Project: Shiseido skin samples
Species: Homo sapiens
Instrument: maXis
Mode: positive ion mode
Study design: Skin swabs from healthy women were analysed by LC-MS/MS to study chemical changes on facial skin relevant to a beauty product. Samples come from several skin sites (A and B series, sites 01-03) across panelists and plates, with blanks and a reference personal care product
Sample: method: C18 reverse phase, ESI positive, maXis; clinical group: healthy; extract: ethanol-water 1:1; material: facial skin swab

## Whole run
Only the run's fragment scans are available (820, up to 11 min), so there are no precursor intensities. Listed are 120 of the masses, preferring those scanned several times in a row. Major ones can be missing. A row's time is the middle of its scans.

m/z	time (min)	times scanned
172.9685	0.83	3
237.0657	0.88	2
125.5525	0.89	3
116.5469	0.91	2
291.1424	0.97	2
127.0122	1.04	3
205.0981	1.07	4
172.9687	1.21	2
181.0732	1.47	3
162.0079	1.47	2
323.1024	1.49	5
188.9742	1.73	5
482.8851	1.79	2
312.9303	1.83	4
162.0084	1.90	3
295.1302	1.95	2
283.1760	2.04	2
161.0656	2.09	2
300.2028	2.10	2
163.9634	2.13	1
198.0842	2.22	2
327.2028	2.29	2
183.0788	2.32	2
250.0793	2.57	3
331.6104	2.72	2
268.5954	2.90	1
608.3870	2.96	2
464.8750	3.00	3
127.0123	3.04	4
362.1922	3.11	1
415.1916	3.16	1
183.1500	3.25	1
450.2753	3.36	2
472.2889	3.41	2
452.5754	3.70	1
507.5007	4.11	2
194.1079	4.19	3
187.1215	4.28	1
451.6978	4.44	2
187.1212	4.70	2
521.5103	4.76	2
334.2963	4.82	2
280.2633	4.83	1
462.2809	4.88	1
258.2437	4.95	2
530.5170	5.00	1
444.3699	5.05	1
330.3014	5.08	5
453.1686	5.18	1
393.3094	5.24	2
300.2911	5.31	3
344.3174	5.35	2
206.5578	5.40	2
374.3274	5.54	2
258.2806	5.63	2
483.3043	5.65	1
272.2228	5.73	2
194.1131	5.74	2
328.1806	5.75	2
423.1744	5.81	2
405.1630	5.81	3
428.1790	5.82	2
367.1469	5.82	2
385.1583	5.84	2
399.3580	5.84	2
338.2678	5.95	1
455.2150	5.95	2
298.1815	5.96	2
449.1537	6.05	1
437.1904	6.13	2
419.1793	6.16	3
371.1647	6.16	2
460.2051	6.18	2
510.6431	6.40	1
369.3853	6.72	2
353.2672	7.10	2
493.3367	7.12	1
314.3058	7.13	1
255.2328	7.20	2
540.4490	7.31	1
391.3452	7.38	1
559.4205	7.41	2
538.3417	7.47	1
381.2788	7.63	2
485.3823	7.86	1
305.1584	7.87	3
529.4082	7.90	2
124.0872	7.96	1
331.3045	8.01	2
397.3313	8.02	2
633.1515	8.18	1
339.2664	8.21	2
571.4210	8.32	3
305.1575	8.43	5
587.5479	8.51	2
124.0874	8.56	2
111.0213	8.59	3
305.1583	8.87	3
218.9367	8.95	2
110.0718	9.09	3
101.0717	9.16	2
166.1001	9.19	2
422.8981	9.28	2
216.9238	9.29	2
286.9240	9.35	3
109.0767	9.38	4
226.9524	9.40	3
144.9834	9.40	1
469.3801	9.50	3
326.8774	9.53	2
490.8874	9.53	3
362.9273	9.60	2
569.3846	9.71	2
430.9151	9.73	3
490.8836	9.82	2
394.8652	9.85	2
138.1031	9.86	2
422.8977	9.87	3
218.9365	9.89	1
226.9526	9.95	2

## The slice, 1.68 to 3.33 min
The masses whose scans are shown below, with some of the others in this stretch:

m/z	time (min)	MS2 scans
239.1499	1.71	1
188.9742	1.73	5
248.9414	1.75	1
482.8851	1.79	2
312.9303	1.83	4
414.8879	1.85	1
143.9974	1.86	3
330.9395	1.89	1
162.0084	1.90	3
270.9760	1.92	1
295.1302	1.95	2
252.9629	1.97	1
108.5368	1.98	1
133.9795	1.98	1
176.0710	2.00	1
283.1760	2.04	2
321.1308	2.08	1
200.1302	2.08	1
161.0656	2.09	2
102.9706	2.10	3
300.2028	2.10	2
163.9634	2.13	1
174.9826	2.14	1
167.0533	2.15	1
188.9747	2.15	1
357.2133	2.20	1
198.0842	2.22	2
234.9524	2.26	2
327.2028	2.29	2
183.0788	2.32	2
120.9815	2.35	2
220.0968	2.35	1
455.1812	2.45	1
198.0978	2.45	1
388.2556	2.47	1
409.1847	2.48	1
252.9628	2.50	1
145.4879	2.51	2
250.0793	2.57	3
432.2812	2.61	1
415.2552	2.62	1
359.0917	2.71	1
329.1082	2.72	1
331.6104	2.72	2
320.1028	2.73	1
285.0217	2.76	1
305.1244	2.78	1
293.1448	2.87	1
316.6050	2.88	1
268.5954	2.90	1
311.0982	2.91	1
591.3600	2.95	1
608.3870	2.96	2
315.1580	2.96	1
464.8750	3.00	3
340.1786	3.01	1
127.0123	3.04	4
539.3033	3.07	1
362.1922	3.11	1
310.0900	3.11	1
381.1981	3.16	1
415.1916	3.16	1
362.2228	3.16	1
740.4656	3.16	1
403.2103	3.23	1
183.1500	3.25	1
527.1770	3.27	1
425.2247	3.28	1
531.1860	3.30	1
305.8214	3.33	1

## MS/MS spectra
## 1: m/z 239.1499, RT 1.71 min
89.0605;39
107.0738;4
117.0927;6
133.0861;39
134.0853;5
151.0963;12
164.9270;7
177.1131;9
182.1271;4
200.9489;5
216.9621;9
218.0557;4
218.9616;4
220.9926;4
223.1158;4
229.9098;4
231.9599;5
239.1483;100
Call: Tentatively pentaethylene glycol, OCCOCCOCCOCCOCCO or a related isomer (C10H22O6, [M+H]+).
Annotated peaks: 239.1483 C10H23O6+ precursor | 223.1158 C9H19O6+ | 177.1131 C8H17O4+ | 151.0963 C6H15O4+ | 133.0861 C6H13O3+ | 117.0927 C6H13O2+ | 89.0605 C4H9O2+
Chance of each structure for C10H22O6 [M+H]+: 0.43 pentaethylene glycol, OCCOCCOCCOCCOCCO | 0.03 4-[2-[2-(2-hydroxyethoxy)ethoxy]ethoxy]butane-1,3-diol, OCCOCCOCCOCC(O)CCO | 0.03 2-[2-[1-[2-(2-hydroxyethoxy)ethoxy]ethoxy]ethoxy]ethanol, CC(OCCOCCO)OCCOCCO | 0.51 not listed

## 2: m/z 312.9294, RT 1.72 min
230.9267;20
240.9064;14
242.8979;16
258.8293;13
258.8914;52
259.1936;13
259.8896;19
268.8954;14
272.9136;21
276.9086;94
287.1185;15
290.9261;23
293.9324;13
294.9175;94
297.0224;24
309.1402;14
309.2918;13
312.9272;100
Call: Reads as inorganic or metal-containing ion. A better scan would help confirm this.

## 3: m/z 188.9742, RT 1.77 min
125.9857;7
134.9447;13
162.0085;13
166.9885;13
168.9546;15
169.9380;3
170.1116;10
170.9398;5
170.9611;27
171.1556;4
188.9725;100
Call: Reads as inorganic or metal-containing ion. A better scan would help confirm this.

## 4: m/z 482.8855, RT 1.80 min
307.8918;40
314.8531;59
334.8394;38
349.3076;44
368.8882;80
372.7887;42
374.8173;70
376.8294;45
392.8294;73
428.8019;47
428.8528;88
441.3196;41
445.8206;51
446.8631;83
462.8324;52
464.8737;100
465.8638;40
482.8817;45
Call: Losses from the precursor: H2O to 464.8737, 2 H2O to 446.8631, 3 H2O to 428.8528.

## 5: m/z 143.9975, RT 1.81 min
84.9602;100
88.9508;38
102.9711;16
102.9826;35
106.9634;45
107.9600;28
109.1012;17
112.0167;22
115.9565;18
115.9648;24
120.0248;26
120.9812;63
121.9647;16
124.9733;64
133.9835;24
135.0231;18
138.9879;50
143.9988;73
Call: Reads as inorganic or metal-containing ion. A better scan would help confirm this.

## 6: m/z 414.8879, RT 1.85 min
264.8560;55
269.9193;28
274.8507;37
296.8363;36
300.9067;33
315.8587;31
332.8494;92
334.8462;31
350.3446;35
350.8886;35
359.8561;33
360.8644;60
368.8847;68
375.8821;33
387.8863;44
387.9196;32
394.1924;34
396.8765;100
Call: Candidate ion formulas, none certain: C14H6BrCl2N2O4+ 0.09. Losses from the precursor: H2O to 396.8765, CH2O2 to 368.8847.

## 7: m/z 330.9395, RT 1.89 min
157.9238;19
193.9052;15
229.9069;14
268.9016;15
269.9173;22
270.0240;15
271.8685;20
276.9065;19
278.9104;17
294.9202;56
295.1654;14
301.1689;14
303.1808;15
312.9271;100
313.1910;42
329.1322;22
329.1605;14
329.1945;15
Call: Losses from the precursor: H2O to 312.9271, 2 H2O to 294.9202, 3 H2O to 276.9065, C3H9N to 271.8685.

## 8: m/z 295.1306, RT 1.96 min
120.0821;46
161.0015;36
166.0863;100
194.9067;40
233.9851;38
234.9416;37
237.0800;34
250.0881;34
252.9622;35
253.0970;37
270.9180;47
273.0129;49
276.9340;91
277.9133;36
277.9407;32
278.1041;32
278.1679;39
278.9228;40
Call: Ion formula C14H19N2O5+; adduct and structure open. A better scan would help confirm this. Much of the strong signal is not assigned to this ion.

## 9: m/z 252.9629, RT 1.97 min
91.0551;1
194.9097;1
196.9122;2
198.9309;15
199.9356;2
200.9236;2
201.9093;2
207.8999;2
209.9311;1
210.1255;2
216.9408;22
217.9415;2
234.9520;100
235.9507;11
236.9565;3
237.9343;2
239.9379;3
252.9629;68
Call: Reads as inorganic or metal-containing ion.

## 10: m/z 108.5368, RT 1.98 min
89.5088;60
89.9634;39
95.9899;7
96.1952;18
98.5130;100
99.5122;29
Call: Reads as inorganic or metal-containing ion. A better scan would help confirm this.

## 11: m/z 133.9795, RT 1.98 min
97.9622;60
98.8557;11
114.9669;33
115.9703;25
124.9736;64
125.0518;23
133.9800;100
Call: Reads as inorganic or metal-containing ion. A better scan would help confirm this.

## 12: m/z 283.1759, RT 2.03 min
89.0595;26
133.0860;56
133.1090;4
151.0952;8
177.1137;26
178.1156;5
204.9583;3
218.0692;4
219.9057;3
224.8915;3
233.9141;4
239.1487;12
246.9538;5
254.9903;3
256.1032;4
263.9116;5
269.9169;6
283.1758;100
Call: Tentatively Hexaethylene glycol, OCCOCCOCCOCCOCCOCCO or a related isomer (C12H26O7, [M+H]+). A better scan would help confirm this.
Annotated peaks: 283.1758 C12H27O7+ precursor | 239.1487 C10H23O6+ | 177.1137 C8H17O4+ | 151.0952 C6H15O4+ | 133.0860 C6H13O3+ | 89.0595 C4H9O2+
Chance of each structure for C12H26O7 [M+H]+: 0.35 Hexaethylene glycol, OCCOCCOCCOCCOCCOCCO | 0.65 not listed

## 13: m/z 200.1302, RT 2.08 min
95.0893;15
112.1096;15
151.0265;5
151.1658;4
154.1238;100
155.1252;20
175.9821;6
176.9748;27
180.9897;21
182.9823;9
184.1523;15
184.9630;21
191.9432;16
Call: Candidate ion formulas, none certain: C10H18NO3+ 0.12. Losses from the precursor: CH2O2 to 154.1238.

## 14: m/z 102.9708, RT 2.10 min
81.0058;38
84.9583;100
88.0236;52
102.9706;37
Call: Reads as inorganic or metal-containing ion. A better scan would help confirm this.

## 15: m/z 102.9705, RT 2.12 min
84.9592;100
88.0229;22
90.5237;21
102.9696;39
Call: Reads as inorganic or metal-containing ion. A better scan would help confirm this.

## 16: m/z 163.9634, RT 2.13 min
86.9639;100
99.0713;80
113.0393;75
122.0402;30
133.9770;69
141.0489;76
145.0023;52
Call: Reads as inorganic or metal-containing ion. A better scan would help confirm this.

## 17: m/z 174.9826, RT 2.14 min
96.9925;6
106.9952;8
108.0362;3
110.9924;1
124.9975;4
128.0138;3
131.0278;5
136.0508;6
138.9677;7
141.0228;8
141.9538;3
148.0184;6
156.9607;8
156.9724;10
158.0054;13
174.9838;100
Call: Reads as inorganic or metal-containing ion. A better scan would help confirm this.

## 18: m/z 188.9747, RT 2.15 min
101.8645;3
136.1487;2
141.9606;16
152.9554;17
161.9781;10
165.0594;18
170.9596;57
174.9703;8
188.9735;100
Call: Reads as inorganic or metal-containing ion. A better scan would help confirm this.

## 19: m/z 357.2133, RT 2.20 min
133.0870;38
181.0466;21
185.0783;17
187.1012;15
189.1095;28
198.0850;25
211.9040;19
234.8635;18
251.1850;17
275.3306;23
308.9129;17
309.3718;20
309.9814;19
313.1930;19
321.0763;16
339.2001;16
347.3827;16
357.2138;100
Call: Best ion formula, uncertain: C15H33O9+. A better scan would help confirm this. Much of the strong signal is not assigned to this ion.

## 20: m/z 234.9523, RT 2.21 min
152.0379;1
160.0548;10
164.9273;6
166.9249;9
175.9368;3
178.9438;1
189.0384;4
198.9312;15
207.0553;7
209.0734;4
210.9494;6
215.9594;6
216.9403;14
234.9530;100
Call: Losses from the precursor: H2O to 216.9403, 2 H2O to 198.9312.

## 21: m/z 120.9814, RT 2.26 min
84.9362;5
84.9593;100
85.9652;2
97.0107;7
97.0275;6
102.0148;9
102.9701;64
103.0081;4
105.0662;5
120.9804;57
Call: Reads as inorganic or metal-containing ion. A better scan would help confirm this.

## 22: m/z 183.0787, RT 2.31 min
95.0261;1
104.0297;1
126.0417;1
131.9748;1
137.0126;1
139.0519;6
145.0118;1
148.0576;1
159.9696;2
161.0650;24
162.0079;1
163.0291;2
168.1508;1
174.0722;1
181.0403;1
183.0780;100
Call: Reads as inorganic or metal-containing ion. A better scan would help confirm this.

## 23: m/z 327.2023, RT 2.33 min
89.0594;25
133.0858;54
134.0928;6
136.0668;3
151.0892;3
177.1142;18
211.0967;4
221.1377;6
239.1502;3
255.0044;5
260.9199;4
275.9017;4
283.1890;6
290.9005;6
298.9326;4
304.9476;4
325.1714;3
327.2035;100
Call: [M+H]+ of C14H30O8; best candidate, uncertain: heptaethylene glycol, OCCOCCOCCOCCOCCOCCOCCO. A better scan would help confirm this.
Annotated peaks: 327.2035 C14H31O8+ precursor | 239.1502 C10H23O6+ | 221.1377 C10H21O5+ | 211.0967 C11H15O4+ | 177.1142 C8H17O4+ | 133.0858 C6H13O3+ | 89.0594 C4H9O2+
Chance of each structure for C14H30O8 [M+H]+: 0.54 heptaethylene glycol, OCCOCCOCCOCCOCCOCCOCCO | 0.46 not listed

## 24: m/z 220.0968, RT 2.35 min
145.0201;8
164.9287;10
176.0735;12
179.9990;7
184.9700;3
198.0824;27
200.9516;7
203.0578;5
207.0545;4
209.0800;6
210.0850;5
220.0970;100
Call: Best ion formula, uncertain: C12H14NO3+. A better scan would help confirm this.

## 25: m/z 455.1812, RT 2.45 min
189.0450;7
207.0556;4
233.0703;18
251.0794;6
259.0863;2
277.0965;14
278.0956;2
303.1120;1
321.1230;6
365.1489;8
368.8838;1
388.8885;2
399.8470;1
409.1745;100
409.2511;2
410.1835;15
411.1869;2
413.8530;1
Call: Reads as metal adduct ion.

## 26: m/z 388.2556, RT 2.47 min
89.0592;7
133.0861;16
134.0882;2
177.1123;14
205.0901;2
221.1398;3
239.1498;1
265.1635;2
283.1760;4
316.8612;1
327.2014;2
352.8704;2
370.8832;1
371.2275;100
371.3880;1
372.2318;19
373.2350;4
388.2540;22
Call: Likely Octaethylene glycol, OCCOCCOCCOCCOCCOCCOCCOCCO (C16H34O9, [M+NH4]+). Likely class: Organooxygen compounds.
Annotated peaks: 388.2540 C16H38NO9+ precursor | 371.2275 C16H35O9+ | 177.1123 C8H17O4+ | 133.0861 C6H13O3+ | 89.0592 C4H9O2+
Chance of each structure for C16H34O9 [M+NH4]+: 0.89 Octaethylene glycol, OCCOCCOCCOCCOCCOCCOCCOCCO | 0.11 not listed

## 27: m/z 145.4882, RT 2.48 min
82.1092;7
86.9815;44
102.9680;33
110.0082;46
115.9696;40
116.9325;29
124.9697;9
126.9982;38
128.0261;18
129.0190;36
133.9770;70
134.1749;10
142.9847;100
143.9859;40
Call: Reads as inorganic or metal-containing ion. A better scan would help confirm this.

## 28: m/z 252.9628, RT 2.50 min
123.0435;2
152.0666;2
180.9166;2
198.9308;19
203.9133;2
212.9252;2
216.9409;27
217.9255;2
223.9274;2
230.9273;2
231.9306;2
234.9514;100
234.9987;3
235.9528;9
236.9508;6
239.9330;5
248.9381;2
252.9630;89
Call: Reads as inorganic or metal-containing ion.

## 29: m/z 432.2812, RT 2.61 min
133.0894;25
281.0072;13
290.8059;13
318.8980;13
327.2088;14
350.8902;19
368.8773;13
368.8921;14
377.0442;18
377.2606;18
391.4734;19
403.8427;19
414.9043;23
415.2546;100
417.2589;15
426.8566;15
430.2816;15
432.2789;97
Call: Best ion formula, uncertain: C18H42NO10+. A better scan would help confirm this. Much of the strong signal is not assigned to this ion.

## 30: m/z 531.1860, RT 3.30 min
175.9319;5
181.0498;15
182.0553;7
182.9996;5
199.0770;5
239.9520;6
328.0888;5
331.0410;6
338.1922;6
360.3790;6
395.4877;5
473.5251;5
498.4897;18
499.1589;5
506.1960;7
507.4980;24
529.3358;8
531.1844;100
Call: Ion formula C25H32NaO11+; adduct and structure open. This ion alone may not settle the call.

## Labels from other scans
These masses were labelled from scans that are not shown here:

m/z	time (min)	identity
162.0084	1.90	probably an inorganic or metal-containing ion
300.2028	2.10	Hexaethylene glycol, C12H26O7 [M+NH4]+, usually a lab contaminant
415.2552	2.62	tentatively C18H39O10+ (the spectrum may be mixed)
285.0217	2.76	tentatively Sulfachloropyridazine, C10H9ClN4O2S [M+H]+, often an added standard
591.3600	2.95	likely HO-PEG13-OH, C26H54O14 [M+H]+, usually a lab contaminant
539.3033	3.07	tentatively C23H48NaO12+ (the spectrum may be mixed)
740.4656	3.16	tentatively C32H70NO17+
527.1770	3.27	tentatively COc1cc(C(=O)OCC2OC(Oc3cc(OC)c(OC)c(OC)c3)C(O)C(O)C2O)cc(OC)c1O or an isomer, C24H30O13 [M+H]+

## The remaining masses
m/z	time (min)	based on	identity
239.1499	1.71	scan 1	tentatively pentaethylene glycol or an isomer, C10H22O6 [M+H]+, usually a lab contaminant
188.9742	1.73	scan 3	probably an inorganic or metal-containing ion
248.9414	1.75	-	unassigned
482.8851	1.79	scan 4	unassigned
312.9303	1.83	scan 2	probably an inorganic or metal-containing ion
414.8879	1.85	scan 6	unassigned
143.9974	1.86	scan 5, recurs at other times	probably an inorganic or metal-containing ion (perhaps background, or a peak's tail)
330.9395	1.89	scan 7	unassigned
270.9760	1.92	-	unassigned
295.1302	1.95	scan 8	probably C14H19N2O5+ (the spectrum may be mixed)
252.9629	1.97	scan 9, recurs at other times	probably an inorganic or metal-containing ion (perhaps background, or a peak's tail)
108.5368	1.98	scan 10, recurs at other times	probably an inorganic or metal-containing ion (perhaps background, or a peak's tail)
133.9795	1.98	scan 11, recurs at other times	probably an inorganic or metal-containing ion (perhaps background, or a peak's tail)
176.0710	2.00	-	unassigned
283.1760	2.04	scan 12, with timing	probably [M+H]+ of the molecule that gives 300.2028 (Hexaethylene glycol), usually a lab contaminant
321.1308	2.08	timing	probably [M+K]+ of the molecule that gives 300.2028 (Hexaethylene glycol), usually a lab contaminant
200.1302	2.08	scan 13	unassigned
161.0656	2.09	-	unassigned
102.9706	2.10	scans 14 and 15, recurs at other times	probably an inorganic or metal-containing ion (perhaps background, or a peak's tail)
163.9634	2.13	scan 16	probably an inorganic or metal-containing ion
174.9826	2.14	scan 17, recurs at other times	probably an inorganic or metal-containing ion (perhaps background, or a peak's tail)
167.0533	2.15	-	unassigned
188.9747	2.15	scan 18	probably an inorganic or metal-containing ion
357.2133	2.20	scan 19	tentatively C15H33O9+ (the spectrum may be mixed)
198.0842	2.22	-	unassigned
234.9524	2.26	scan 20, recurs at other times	unassigned (perhaps background, or a peak's tail)
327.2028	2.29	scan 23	tentatively heptaethylene glycol, C14H30O8 [M+H]+, usually a lab contaminant
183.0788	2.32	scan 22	probably an inorganic or metal-containing ion
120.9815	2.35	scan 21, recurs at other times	probably an inorganic or metal-containing ion (perhaps background, or a peak's tail)
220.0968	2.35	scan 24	tentatively C12H14NO3+
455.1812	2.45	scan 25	probably a metal adduct ion
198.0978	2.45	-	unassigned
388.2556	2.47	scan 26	likely Octaethylene glycol, C16H34O9 [M+NH4]+, usually a lab contaminant
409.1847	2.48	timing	probably [M+K]+ of the molecule that gives 388.2556 (likely Octaethylene glycol), usually a lab contaminant
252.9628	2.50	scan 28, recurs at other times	probably an inorganic or metal-containing ion (perhaps background, or a peak's tail)
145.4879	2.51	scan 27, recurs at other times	probably an inorganic or metal-containing ion (perhaps background, or a peak's tail)
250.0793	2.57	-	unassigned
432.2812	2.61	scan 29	tentatively C18H42NO10+ (the spectrum may be mixed)
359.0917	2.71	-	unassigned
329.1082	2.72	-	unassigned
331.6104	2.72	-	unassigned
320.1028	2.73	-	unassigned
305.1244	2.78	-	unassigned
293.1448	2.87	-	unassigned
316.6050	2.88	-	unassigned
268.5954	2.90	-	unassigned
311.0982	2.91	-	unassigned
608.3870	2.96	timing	probably [M+NH4]+ of the molecule that gives 591.3600 (likely HO-PEG13-OH), usually a lab contaminant
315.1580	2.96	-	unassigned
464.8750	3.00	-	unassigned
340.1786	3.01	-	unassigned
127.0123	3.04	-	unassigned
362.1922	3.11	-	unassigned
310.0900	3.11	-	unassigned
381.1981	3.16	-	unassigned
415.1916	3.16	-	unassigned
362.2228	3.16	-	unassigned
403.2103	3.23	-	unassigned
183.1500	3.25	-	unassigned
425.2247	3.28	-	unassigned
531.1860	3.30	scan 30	probably C25H32NaO11+
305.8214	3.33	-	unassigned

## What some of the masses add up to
- At 2.10 min, 3 masses probably come from one molecule, Hexaethylene glycol (C12H26O7), usually a lab contaminant: 300.2028 [M+NH4]+, 283.1760 [M+H]+ and 321.1308 [M+K]+.
- At 2.47 min, 2 masses probably come from one molecule, likely Octaethylene glycol (C16H34O9), usually a lab contaminant: 388.2556 [M+NH4]+ and 409.1847 [M+K]+.
- At 2.95 min, 2 masses probably come from one molecule, likely HO-PEG13-OH (C26H54O14), usually a lab contaminant: 591.3600 [M+H]+ and 608.3870 [M+NH4]+.